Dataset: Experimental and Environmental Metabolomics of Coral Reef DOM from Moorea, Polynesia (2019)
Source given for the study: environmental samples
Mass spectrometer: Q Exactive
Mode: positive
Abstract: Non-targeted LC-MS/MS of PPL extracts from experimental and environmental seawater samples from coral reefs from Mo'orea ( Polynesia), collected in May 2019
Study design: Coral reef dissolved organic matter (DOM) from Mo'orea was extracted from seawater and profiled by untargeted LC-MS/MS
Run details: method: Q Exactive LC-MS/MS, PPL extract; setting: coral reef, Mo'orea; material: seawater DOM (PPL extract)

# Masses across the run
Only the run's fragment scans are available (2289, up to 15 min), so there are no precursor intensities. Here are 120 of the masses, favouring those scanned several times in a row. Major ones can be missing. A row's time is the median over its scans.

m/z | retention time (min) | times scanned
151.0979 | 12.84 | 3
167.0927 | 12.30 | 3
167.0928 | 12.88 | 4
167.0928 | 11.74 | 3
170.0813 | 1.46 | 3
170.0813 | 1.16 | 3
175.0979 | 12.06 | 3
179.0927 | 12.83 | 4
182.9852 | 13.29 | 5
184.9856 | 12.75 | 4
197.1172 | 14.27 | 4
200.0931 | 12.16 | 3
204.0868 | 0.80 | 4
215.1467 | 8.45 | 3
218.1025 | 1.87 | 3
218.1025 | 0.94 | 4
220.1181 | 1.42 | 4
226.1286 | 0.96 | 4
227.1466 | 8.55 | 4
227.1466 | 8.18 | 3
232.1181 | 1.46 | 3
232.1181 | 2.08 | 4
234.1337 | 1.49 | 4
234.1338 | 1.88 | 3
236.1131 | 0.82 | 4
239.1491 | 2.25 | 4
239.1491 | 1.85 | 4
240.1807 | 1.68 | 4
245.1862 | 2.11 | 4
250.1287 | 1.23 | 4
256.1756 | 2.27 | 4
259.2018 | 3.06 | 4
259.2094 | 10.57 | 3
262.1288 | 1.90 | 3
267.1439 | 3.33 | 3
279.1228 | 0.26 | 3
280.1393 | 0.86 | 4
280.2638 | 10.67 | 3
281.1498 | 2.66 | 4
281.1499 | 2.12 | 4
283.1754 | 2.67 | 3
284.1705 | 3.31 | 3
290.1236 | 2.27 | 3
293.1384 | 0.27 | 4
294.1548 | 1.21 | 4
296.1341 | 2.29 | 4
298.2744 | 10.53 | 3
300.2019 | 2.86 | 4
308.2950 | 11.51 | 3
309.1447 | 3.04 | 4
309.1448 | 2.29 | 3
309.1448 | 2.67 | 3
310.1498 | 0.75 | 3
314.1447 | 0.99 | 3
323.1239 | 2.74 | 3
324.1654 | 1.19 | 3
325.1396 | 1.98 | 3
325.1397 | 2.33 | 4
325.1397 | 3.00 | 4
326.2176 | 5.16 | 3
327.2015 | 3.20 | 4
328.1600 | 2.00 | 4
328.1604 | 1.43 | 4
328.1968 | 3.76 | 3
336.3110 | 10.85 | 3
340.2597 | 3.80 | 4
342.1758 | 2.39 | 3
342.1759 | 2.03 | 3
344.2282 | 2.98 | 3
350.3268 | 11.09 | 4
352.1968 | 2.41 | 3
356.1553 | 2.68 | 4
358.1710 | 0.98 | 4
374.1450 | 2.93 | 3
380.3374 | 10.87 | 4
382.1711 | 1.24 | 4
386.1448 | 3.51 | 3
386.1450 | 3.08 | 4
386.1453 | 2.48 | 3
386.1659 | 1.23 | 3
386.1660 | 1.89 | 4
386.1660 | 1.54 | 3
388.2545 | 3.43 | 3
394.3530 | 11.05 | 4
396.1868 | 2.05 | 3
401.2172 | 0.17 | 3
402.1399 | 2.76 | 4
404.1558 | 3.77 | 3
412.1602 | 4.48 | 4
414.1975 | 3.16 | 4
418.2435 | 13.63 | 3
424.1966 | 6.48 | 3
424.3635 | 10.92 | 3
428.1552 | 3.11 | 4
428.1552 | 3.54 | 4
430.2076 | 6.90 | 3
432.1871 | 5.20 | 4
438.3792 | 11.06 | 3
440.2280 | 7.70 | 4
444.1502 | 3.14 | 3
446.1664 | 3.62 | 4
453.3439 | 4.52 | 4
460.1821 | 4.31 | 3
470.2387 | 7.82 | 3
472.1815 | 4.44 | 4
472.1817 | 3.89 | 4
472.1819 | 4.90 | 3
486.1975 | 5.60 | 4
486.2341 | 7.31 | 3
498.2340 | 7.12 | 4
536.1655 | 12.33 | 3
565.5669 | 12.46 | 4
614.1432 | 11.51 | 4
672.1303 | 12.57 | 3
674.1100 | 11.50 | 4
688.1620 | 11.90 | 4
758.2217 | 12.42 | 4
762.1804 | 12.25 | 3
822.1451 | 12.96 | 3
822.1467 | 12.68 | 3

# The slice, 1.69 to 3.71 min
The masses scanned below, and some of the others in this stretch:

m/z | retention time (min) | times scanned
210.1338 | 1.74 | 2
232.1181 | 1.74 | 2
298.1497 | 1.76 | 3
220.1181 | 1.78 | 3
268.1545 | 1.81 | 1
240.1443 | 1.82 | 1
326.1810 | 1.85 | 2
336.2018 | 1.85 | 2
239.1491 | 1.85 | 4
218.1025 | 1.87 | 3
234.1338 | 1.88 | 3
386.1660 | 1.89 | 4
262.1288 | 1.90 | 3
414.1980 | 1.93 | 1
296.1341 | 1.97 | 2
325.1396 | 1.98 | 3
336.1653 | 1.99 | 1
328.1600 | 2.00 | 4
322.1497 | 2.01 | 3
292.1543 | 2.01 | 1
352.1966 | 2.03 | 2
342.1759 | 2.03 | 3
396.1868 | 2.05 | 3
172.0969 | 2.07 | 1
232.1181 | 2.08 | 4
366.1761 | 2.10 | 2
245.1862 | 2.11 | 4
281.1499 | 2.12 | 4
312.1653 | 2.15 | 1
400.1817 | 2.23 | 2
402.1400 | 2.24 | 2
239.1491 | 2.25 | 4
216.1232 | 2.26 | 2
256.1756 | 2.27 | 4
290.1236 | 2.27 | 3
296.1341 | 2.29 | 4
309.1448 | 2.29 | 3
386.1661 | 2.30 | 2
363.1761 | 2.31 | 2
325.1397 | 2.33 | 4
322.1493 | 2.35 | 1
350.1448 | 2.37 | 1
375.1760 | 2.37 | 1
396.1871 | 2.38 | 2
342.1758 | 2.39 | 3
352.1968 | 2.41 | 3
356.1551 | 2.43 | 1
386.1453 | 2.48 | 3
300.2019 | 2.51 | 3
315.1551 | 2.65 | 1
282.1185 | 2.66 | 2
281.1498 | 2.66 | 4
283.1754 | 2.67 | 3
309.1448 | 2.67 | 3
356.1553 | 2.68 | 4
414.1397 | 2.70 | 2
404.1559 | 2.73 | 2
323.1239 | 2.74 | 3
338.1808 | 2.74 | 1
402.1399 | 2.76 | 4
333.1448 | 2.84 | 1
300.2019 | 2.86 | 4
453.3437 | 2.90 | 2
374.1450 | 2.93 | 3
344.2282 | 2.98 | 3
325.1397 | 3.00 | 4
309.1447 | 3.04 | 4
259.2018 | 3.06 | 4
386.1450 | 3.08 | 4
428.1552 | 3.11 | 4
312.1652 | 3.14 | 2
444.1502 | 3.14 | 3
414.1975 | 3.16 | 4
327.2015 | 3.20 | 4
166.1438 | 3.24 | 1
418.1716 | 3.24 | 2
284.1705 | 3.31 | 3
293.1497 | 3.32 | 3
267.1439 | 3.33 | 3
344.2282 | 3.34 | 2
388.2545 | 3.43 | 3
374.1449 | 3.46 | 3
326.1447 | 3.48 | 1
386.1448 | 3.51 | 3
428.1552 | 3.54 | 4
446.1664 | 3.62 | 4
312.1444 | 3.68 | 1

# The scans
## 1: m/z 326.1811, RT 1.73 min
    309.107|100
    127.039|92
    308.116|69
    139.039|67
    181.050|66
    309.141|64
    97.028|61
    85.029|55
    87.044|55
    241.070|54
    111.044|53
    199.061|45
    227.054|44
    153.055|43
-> Low-mass fragments fit 111.044 C6H7O2+, 97.028 C5H5O2+, 87.044 C4H7O2+, 85.029 C4H5O2+.

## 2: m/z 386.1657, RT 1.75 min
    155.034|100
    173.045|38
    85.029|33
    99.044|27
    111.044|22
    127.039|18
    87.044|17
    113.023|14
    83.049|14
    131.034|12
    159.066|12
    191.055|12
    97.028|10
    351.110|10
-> C14H28NO11+; most likely C14H24O11 as [M+NH4]+. No structure assigned. (p = 1.00).
Peak formulas, by exact mass: 83.049: C5H7O+; 85.029: C4H5O2+; 87.044: C4H7O2+; 97.028: C5H5O2+; 99.044: C5H7O2+; 111.044: C6H7O2+; 113.023: C5H5O3+; 127.039: C6H7O3+; 131.034: C5H7O4+; 155.034: C7H7O4+; 159.066: C7H11O4+; 173.045: C7H9O5+; 191.055: C7H11O6+

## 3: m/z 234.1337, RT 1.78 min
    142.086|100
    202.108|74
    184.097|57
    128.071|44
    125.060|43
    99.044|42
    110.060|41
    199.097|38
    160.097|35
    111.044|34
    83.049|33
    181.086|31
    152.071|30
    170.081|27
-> Tentatively N-(4-hydroxy-2,5-dimethoxy-6-methyloxan-3-yl)acetamide, COC1OC(C)C(OC)C(O)C1NC(C)=O or a related isomer (C10H19NO5, [M+H]+). (p = 0.50).
Peak formulas, by exact mass: 83.049: C5H7O+; 99.044: C5H7O2+; 110.060: C6H8NO+; 111.044: C6H7O2+; 125.060: C7H9O2+; 128.071: C6H10NO2+; 142.086: C7H12NO2+ (C3H8O3 lost); 152.071: C8H10NO2+; 160.097: C7H14NO3+ (C3H6O2 lost); 170.081: C8H12NO3+; 181.086: C10H13O3+ (2 H2O + NH3 lost); 184.097: C9H14NO3+; 199.097: C10H15O4+ (H2O + NH3 lost); 202.108: C9H16NO4+ (CH4O lost)

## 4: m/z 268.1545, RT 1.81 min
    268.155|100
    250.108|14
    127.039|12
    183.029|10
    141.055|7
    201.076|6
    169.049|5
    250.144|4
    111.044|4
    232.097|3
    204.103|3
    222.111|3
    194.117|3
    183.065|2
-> Precursor loses H2O to 250.144. Low-mass fragments fit 141.055 C7H9O3+, 127.039 C6H7O3+, 111.044 C6H7O2+.

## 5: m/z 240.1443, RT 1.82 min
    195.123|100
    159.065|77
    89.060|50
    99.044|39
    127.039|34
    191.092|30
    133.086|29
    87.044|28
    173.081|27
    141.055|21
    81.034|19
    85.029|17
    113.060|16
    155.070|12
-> Composition C9H22NO6+; not identified further. (p = 1.00).
Peak formulas, by exact mass: 81.034: C5H5O+; 85.029: C4H5O2+; 87.044: C4H7O2+; 89.060: C4H9O2+; 99.044: C5H7O2+; 113.060: C6H9O2+; 127.039: C6H7O3+; 133.086: C6H13O3+; 141.055: C7H9O3+; 155.070: C8H11O3+; 159.065: C7H11O4+; 173.081: C8H13O4+; 191.092: C8H15O5+; 195.123: C8H19O5+ (CH3NO lost)

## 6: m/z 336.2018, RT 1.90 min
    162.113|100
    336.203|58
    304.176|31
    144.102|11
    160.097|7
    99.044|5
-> C15H30NO7+; most likely C15H29NO7 as [M+H]+. No structure assigned. (p = 0.72).
Peak formulas, by exact mass: 99.044: C5H7O2+; 144.102: C7H14NO2+; 160.097: C7H14NO3+; 162.113: C7H16NO3+; 304.176: C14H26NO6+ (CH4O lost); 336.203: precursor

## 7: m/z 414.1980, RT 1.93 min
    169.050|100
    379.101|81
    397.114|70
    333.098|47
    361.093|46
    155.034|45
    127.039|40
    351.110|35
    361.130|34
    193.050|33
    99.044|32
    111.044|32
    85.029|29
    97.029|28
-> C16H32NO11+; most likely C16H28O11 as [M+NH4]+. No structure assigned. (p = 0.91).
Peak formulas, by exact mass: 85.029: C4H5O2+; 97.029: C5H5O2+; 99.044: C5H7O2+; 111.044: C6H7O2+; 127.039: C6H7O3+; 155.034: C7H7O4+; 169.050: C8H9O4+; 193.050: C10H9O4+

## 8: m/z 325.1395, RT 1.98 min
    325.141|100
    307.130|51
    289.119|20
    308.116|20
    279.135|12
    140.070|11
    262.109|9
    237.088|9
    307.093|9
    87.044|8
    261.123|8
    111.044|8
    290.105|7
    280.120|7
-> C15H21N2O6+; most likely C15H20N2O6 as [M+H]+. No structure assigned. (p = 0.88).
Peak formulas, by exact mass: 87.044: C4H7O2+; 111.044: C6H7O2+; 140.070: C7H10NO2+; 237.088: C11H13N2O4+ (C4H8O2 lost); 261.123: C14H17N2O3+ (CH2O2 + H2O lost); 262.109: C14H16NO4+ (CH5NO2 lost); 279.135: C14H19N2O4+ (CH2O2 lost); 289.119: C15H17N2O4+ (2 H2O lost); 325.141: precursor

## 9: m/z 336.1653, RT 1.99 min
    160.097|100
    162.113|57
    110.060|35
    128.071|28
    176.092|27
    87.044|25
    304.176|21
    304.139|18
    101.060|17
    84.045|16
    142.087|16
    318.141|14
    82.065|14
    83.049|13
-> C14H26NO8+; most likely C14H25NO8 as [M+H]+. No structure assigned. (p = 0.71).
Peak formulas, by exact mass: 82.065: C5H8N+; 83.049: C5H7O+; 84.045: C4H6NO+; 87.044: C4H7O2+; 101.060: C5H9O2+; 110.060: C6H8NO+; 128.071: C6H10NO2+; 142.087: C7H12NO2+; 160.097: C7H14NO3+; 162.113: C7H16NO3+; 176.092: C7H14NO4+; 304.139: C13H22NO7+ (CH4O lost)

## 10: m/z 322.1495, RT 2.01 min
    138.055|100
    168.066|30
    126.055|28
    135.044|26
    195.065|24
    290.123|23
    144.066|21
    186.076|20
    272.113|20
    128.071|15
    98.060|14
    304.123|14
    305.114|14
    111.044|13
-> C13H24NO8+; most likely C13H23NO8 as [M+H]+. No structure assigned. (p = 0.97). Likely class: Organooxygen compounds.
Peak formulas, by exact mass: 98.060: C5H8NO+; 111.044: C6H7O2+; 126.055: C6H8NO2+; 128.071: C6H10NO2+; 135.044: C8H7O2+; 138.055: C7H8NO2+; 144.066: C6H10NO3+; 168.066: C8H10NO3+; 186.076: C8H12NO4+; 195.065: C10H11O4+; 272.113: C12H18NO6+; 290.123: C12H20NO7+ (CH4O lost)

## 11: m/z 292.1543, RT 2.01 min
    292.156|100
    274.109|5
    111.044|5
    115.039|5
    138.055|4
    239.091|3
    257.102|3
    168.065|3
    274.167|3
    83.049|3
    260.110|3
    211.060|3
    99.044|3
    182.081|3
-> C16H22NO4+; most likely C16H21NO4 as [M+H]+. No structure assigned. This scan alone may not settle the call. (p = 0.72).
Peak formulas, by exact mass: 83.049: C5H7O+; 99.044: C5H7O2+; 111.044: C6H7O2+; 115.039: C5H7O3+; 138.055: C7H8NO2+; 168.065: C8H10NO3+; 182.081: C9H12NO3+; 292.156: precursor
Candidates for C16H21NO4 [M+H]+, with the chance of each: COc1ccc(NC(=O)CC2(CC(=O)O)CCCC2)cc1: 12%; COc1cccc(NC(=O)CC2(CC(=O)O)CCCC2)c1: 7%; Cc1cc(NC(=O)CC2(CC(=O)O)CCCC2)ccc1O: 4%; not listed: 77%

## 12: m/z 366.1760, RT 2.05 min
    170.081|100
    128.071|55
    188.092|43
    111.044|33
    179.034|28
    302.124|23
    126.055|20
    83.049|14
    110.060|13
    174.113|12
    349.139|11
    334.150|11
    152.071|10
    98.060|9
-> C15H28NO9+; most likely C15H27NO9 as [M+H]+. No structure assigned. (p = 0.98). Likely class: Organooxygen compounds.
Peak formulas, by exact mass: 83.049: C5H7O+; 98.060: C5H8NO+; 110.060: C6H8NO+; 111.044: C6H7O2+; 126.055: C6H8NO2+; 128.071: C6H10NO2+; 152.071: C8H10NO2+; 170.081: C8H12NO3+; 174.113: C8H16NO3+; 179.034: C9H7O4+; 188.092: C8H14NO4+; 302.124: C13H20NO7+; 334.150: C14H24NO8+ (CH4O lost)

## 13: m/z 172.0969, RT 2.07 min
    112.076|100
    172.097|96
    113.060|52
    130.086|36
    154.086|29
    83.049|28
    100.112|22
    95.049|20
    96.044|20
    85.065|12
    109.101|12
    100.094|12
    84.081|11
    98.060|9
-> Composition C8H14NO3+; not identified further. (p = 0.99).
Peak formulas, by exact mass: 83.049: C5H7O+ (C3H7NO2 lost); 84.081: C5H10N+ (C3H4O3 lost); 85.065: C5H9O+ (C3H5NO2 lost); 95.049: C6H7O+ (C2H7NO2 lost); 96.044: C5H6NO+ (C3H8O2 lost); 98.060: C5H8NO+ (C3H6O2 lost); 100.112: C6H14N+ (C2O3 lost); 112.076: C6H10NO+ (C2H4O2 lost); 113.060: C6H9O2+ (C2H5NO lost); 130.086: C6H12NO2+ (C2H2O lost); 154.086: C8H12NO2+ (H2O lost); 172.097: precursor

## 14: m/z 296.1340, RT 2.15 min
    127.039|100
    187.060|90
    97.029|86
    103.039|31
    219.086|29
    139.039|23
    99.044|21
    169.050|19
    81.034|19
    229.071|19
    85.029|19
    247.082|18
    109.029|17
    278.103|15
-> C11H22NO8+; most likely C11H18O8 as [M+NH4]+. No structure assigned. (p = 0.97).
Peak formulas, by exact mass: 81.034: C5H5O+; 85.029: C4H5O2+; 97.029: C5H5O2+; 99.044: C5H7O2+; 103.039: C4H7O3+; 109.029: C6H5O2+; 127.039: C6H7O3+; 139.039: C7H7O3+; 169.050: C8H9O4+; 187.060: C8H11O5+; 219.086: C9H15O6+ (C2H7NO2 lost); 229.071: C10H13O6+; 247.082: C10H15O7+

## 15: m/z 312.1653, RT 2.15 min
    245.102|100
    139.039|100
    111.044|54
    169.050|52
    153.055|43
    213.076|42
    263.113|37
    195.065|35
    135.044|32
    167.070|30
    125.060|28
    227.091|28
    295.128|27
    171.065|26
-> C12H26NO8+; most likely C12H22O8 as [M+NH4]+. No structure assigned. (p = 0.91).
Peak formulas, by exact mass: 111.044: C6H7O2+; 125.060: C7H9O2+; 135.044: C8H7O2+; 139.039: C7H7O3+; 153.055: C8H9O3+; 167.070: C9H11O3+; 169.050: C8H9O4+; 171.065: C8H11O4+; 195.065: C10H11O4+; 213.076: C10H13O5+; 227.091: C11H15O5+; 245.102: C11H17O6+; 263.113: C11H19O7+

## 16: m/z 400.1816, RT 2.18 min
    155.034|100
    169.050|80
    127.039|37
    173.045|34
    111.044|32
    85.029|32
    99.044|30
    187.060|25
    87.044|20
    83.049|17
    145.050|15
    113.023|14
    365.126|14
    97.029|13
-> C15H30NO11+; most likely C15H26O11 as [M+NH4]+. No structure assigned. (p = 0.99).
Peak formulas, by exact mass: 83.049: C5H7O+; 85.029: C4H5O2+; 87.044: C4H7O2+; 97.029: C5H5O2+; 99.044: C5H7O2+; 111.044: C6H7O2+; 113.023: C5H5O3+; 127.039: C6H7O3+; 145.050: C6H9O4+; 155.034: C7H7O4+; 169.050: C8H9O4+; 173.045: C7H9O5+; 187.060: C8H11O5+

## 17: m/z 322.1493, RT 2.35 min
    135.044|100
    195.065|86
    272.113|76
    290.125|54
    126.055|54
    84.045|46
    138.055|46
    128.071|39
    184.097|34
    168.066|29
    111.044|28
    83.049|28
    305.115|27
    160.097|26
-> C13H24NO8+; most likely C13H23NO8 as [M+H]+. No structure assigned. (p = 0.89).
Peak formulas, by exact mass: 83.049: C5H7O+; 84.045: C4H6NO+; 111.044: C6H7O2+; 126.055: C6H8NO2+; 128.071: C6H10NO2+; 135.044: C8H7O2+; 138.055: C7H8NO2+; 160.097: C7H14NO3+; 168.066: C8H10NO3+; 184.097: C9H14NO3+; 195.065: C10H11O4+; 272.113: C12H18NO6+

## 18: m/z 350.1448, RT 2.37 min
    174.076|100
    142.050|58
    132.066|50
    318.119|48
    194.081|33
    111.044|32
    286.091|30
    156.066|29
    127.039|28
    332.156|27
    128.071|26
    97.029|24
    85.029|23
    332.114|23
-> Ion formula probably C14H24NO9+. (p = 0.82).
Peak formulas, by exact mass: 85.029: C4H5O2+; 97.029: C5H5O2+; 111.044: C6H7O2+; 127.039: C6H7O3+; 128.071: C6H10NO2+; 132.066: C5H10NO3+; 142.050: C6H8NO3+; 156.066: C7H10NO3+; 174.076: C7H12NO4+; 318.119: C13H20NO8+ (CH4O lost)

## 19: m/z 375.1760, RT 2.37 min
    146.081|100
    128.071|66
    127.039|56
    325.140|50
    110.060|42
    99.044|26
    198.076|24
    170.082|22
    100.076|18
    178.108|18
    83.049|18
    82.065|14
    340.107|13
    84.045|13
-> C16H27N2O8+; most likely C16H26N2O8 as [M+H]+. No structure assigned. (p = 0.84).
Peak formulas, by exact mass: 82.065: C5H8N+; 83.049: C5H7O+; 84.045: C4H6NO+; 99.044: C5H7O2+; 100.076: C5H10NO+; 110.060: C6H8NO+; 127.039: C6H7O3+; 128.071: C6H10NO2+; 146.081: C6H12NO3+; 170.082: C8H12NO3+; 178.108: C7H16NO4+; 198.076: C9H12NO4+; 325.140: C15H21N2O6+

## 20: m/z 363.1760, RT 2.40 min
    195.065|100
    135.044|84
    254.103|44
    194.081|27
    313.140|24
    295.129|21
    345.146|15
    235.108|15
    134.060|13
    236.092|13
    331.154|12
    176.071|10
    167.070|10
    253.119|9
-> C15H27N2O8+; most likely C15H26N2O8 as [M+H]+. No structure assigned. (p = 0.94). Likely class: Organooxygen compounds.
Peak formulas, by exact mass: 134.060: C8H8NO+; 135.044: C8H7O2+; 167.070: C9H11O3+; 176.071: C10H10NO2+; 194.081: C10H12NO3+; 195.065: C10H11O4+; 235.108: C12H15N2O3+; 236.092: C12H14NO4+; 253.119: C12H17N2O4+; 254.103: C12H16NO5+; 295.129: C14H19N2O5+; 313.140: C14H21N2O6+
Candidates for C15H26N2O8 [M+H]+, with the chance of each: COC(=O)C1(OC)CC(O)C(NC(C)=O)C(C(NC(C)=O)C(C)O)O1 (in silico): 14%; not listed: 86%

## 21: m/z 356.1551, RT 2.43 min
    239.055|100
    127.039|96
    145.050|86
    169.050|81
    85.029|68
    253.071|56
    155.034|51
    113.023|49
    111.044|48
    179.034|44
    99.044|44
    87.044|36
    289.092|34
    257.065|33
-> C13H26NO10+; most likely C13H22O10 as [M+NH4]+. No structure assigned. (p = 0.92).
Peak formulas, by exact mass: 85.029: C4H5O2+; 87.044: C4H7O2+; 99.044: C5H7O2+; 111.044: C6H7O2+; 113.023: C5H5O3+; 127.039: C6H7O3+; 145.050: C6H9O4+; 155.034: C7H7O4+; 169.050: C8H9O4+; 179.034: C9H7O4+; 239.055: C11H11O6+; 253.071: C12H13O6+; 289.092: C12H17O8+

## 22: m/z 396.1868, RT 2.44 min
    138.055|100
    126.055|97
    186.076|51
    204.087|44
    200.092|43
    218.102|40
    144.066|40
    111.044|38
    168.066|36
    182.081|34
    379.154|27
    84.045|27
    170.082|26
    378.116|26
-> Tentatively COC1OC(C)C(OC2OC(CO)C(O)C(OC)C2NC(C)=O)C(O)C1O or a related isomer (C16H29NO10, [M+H]+). (p = 0.50).
Peak formulas, by exact mass: 84.045: C4H6NO+; 111.044: C6H7O2+; 126.055: C6H8NO2+; 138.055: C7H8NO2+; 144.066: C6H10NO3+; 168.066: C8H10NO3+; 170.082: C8H12NO3+; 182.081: C9H12NO3+; 186.076: C8H12NO4+; 200.092: C9H14NO4+; 204.087: C8H14NO5+; 218.102: C9H16NO5+

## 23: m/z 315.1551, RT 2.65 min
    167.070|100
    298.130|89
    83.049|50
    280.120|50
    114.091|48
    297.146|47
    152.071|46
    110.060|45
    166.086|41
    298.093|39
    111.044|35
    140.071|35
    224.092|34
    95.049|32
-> Composition C14H23N2O6+; not identified further. (p = 0.99).
Peak formulas, by exact mass: 83.049: C5H7O+; 95.049: C6H7O+; 110.060: C6H8NO+; 111.044: C6H7O2+; 114.091: C6H12NO+; 140.071: C7H10NO2+; 152.071: C8H10NO2+; 166.086: C9H12NO2+; 167.070: C9H11O3+; 224.092: C11H14NO4+ (C3H9NO2 lost); 297.146: C14H21N2O5+ (H2O lost)

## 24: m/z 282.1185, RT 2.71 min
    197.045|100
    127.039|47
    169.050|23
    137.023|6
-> C10H20NO8+; most likely C10H16O8 as [M+NH4]+. No structure assigned. (p = 0.89).
Peak formulas, by exact mass: 127.039: C6H7O3+; 137.023: C7H5O3+; 169.050: C8H9O4+; 197.045: C9H9O5+

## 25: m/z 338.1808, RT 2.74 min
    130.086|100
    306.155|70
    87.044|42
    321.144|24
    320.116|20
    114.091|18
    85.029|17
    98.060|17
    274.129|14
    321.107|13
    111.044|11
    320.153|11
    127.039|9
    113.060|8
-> Ranked ion formulas (unconfirmed): C14H28NO8+, score 0.59. If C14H28NO8+: assigned ions: 306.155 C13H24NO7+, 274.129 C12H20NO6+, 127.039 C6H7O3+, 113.060 C6H9O2+, 111.044 C6H7O2+, 87.044 C4H7O2+, 85.029 C4H5O2+. Precursor loses CH4O to 306.155.

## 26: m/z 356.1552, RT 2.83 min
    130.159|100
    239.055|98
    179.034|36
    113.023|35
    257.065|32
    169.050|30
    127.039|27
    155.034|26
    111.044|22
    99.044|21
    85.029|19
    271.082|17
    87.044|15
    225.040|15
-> Composition C13H26NO10+; not identified further. (p = 0.97).
Peak formulas, by exact mass: 85.029: C4H5O2+; 87.044: C4H7O2+; 99.044: C5H7O2+; 111.044: C6H7O2+; 113.023: C5H5O3+; 127.039: C6H7O3+; 155.034: C7H7O4+; 169.050: C8H9O4+; 179.034: C9H7O4+; 225.040: C10H9O6+; 239.055: C11H11O6+; 257.065: C11H13O7+; 271.082: C12H15O7+

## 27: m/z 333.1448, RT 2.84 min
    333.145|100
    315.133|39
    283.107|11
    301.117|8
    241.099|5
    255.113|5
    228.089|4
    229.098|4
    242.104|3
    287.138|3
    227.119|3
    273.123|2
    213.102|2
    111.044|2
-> C17H21N2O5+; most likely C17H20N2O5 as [M+H]+. No structure assigned. (p = 0.87).
Peak formulas, by exact mass: 111.044: C6H7O2+; 213.102: C13H13N2O+; 229.098: C13H13N2O2+; 255.113: C15H15N2O2+ (C2H6O3 lost); 315.133: C17H19N2O4+ (H2O lost); 333.145: precursor

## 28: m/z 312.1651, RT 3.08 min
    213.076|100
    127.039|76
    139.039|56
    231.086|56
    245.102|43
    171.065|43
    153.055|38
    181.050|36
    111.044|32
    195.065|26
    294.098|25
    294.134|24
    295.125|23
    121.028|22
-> C12H26NO8+; most likely C12H22O8 as [M+NH4]+. No structure assigned. (p = 0.92).
Peak formulas, by exact mass: 111.044: C6H7O2+; 121.028: C7H5O2+; 127.039: C6H7O3+; 139.039: C7H7O3+; 153.055: C8H9O3+; 171.065: C8H11O4+; 181.050: C9H9O4+; 195.065: C10H11O4+; 213.076: C10H13O5+; 231.086: C10H15O6+; 245.102: C11H17O6+

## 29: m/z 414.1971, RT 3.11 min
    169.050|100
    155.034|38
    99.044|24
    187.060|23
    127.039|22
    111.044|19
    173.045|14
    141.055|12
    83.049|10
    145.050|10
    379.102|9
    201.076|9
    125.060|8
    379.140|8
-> C16H32NO11+; most likely C16H28O11 as [M+NH4]+. No structure assigned. (p = 0.95). Likely class: Organooxygen compounds.
Peak formulas, by exact mass: 83.049: C5H7O+; 99.044: C5H7O2+; 111.044: C6H7O2+; 125.060: C7H9O2+; 127.039: C6H7O3+; 141.055: C7H9O3+; 145.050: C6H9O4+; 155.034: C7H7O4+; 169.050: C8H9O4+; 173.045: C7H9O5+; 187.060: C8H11O5+; 201.076: C9H13O5+

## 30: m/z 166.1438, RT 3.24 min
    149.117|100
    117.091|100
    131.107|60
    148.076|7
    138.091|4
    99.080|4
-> C7H20NO3+; most likely C7H16O3 as [M+NH4]+. No structure assigned. (p = 0.95).
Peak formulas, by exact mass: 99.080: C6H11O+; 117.091: C6H13O2+; 131.107: C7H15O2+ (H2O + NH3 lost); 149.117: C7H17O3+ (NH3 lost)

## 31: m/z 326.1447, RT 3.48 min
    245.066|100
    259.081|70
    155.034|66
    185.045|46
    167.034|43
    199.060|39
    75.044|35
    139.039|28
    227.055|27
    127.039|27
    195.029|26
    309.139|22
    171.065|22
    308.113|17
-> C12H24NO9+; most likely C12H20O9 as [M+NH4]+. No structure assigned. (p = 0.97).
Peak formulas, by exact mass: 75.044: C3H7O2+; 127.039: C6H7O3+; 139.039: C7H7O3+; 155.034: C7H7O4+; 167.034: C8H7O4+; 171.065: C8H11O4+; 195.029: C9H7O5+; 199.060: C9H11O5+; 227.055: C10H11O6+; 245.066: C10H13O7+; 259.081: C11H15O7+

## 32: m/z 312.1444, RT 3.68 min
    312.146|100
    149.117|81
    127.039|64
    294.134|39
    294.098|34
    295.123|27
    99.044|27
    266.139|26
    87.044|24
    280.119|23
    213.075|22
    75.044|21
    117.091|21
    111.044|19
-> C15H22NO6+; most likely C15H21NO6 as [M+H]+. No structure assigned. (p = 0.73).
Peak formulas, by exact mass: 75.044: C3H7O2+; 87.044: C4H7O2+; 99.044: C5H7O2+; 111.044: C6H7O2+; 117.091: C6H13O2+; 127.039: C6H7O3+; 149.117: C7H17O3+; 213.075: C10H13O5+ (C5H9NO lost); 266.139: C14H20NO4+ (CH2O2 lost); 294.134: C15H20NO5+ (H2O lost); 312.146: precursor

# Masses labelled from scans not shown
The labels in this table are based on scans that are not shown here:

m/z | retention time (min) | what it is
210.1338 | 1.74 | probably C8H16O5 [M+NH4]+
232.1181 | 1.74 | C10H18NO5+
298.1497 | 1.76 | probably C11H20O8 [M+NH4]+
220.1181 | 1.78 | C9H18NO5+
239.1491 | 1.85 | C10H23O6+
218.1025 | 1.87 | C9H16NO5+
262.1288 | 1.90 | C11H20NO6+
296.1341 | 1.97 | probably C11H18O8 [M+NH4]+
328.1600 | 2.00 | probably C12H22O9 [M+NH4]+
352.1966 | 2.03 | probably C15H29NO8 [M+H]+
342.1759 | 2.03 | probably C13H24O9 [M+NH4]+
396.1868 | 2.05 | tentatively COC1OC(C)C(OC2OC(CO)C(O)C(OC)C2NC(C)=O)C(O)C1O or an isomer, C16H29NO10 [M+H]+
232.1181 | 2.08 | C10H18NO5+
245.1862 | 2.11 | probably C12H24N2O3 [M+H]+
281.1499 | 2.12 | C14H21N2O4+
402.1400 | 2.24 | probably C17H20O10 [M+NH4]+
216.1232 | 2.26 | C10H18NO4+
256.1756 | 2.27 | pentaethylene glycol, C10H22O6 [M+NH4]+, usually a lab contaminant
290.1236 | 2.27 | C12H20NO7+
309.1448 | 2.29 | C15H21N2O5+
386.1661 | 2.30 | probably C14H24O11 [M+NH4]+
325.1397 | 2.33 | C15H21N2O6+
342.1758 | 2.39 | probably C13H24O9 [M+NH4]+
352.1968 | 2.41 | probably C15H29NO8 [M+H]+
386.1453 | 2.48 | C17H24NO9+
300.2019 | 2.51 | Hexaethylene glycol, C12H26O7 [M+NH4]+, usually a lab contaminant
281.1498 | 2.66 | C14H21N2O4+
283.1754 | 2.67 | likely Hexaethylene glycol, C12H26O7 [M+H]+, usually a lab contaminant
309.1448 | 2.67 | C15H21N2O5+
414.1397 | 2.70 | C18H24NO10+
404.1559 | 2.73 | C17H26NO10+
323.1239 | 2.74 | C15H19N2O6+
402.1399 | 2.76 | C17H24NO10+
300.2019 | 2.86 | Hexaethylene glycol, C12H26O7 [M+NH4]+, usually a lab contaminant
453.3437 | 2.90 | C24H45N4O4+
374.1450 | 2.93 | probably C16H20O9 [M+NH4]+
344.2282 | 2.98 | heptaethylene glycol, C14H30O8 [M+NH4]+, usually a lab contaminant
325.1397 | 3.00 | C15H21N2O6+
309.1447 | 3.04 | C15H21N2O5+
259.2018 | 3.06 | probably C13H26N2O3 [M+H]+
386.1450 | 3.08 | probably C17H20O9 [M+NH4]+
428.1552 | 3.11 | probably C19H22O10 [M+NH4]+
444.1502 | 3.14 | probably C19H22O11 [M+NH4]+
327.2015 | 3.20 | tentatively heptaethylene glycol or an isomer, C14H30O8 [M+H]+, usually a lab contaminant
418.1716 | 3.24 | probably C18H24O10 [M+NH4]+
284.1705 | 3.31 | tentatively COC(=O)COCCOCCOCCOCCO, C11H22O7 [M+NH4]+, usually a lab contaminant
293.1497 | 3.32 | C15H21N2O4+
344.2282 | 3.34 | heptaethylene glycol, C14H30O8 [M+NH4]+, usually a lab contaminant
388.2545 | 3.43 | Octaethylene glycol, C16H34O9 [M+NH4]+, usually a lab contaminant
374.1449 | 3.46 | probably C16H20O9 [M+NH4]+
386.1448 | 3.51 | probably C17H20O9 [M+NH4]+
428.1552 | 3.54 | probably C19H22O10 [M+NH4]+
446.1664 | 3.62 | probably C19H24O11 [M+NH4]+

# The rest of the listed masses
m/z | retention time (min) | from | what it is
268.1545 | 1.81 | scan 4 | unassigned
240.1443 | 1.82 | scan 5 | C9H22NO6+
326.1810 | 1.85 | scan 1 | unassigned
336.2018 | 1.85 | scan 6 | probably C15H29NO7 [M+H]+
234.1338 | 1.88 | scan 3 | tentatively N-(4-hydroxy-2,5-dimethoxy-6-methyloxan-3-yl)acetamide or an isomer, C10H19NO5 [M+H]+
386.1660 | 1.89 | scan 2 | probably C14H24O11 [M+NH4]+
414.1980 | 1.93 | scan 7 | probably C16H28O11 [M+NH4]+
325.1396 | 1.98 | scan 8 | probably C15H20N2O6 [M+H]+
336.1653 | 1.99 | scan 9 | probably C14H25NO8 [M+H]+
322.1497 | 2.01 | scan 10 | probably C13H23NO8 [M+H]+
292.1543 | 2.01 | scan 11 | probably C16H21NO4 [M+H]+
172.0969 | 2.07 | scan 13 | C8H14NO3+
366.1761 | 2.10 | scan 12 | probably C15H27NO9 [M+H]+
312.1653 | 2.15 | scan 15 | probably C12H22O8 [M+NH4]+
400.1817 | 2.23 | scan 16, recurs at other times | probably C15H26O11 [M+NH4]+ (perhaps background, or a peak's tail)
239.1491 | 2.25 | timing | probably [M+H]+ of the molecule that gives 256.1756 (pentaethylene glycol), usually a lab contaminant
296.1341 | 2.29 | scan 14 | probably C11H18O8 [M+NH4]+
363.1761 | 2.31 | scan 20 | probably C15H26N2O8 [M+H]+
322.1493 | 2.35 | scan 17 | probably C13H23NO8 [M+H]+
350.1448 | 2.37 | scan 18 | tentatively C14H24NO9+
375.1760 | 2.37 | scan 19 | probably C16H26N2O8 [M+H]+
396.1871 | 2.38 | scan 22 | tentatively COC1OC(C)C(OC2OC(CO)C(O)C(OC)C2NC(C)=O)C(O)C1O or an isomer, C16H29NO10 [M+H]+
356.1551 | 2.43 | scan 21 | probably C13H22O10 [M+NH4]+
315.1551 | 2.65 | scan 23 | C14H23N2O6+
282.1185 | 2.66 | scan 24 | probably C10H16O8 [M+NH4]+
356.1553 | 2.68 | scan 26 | C13H26NO10+
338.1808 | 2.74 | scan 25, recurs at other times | unassigned (perhaps background, or a peak's tail)
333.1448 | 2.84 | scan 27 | probably C17H20N2O5 [M+H]+
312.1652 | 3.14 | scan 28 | probably C12H22O8 [M+NH4]+
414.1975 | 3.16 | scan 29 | probably C16H28O11 [M+NH4]+
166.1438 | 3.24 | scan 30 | probably C7H16O3 [M+NH4]+
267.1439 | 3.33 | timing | probably [M+H]+ of the molecule that gives 284.1705 (tentatively COC(=O)COCCOCCOCCOCCO), usually a lab contaminant
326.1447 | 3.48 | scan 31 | probably C12H20O9 [M+NH4]+
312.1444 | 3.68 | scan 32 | probably C15H21NO6 [M+H]+

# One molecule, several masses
- At 2.27 min, 2 masses probably come from one molecule, pentaethylene glycol (C10H22O6), usually a lab contaminant: 256.1756 [M+NH4]+ and 239.1491 [M+H]+.
- At 3.31 min, 2 masses probably come from one molecule, tentatively COC(=O)COCCOCCOCCOCCO (C11H22O7), usually a lab contaminant: 284.1705 [M+NH4]+ and 267.1439 [M+H]+.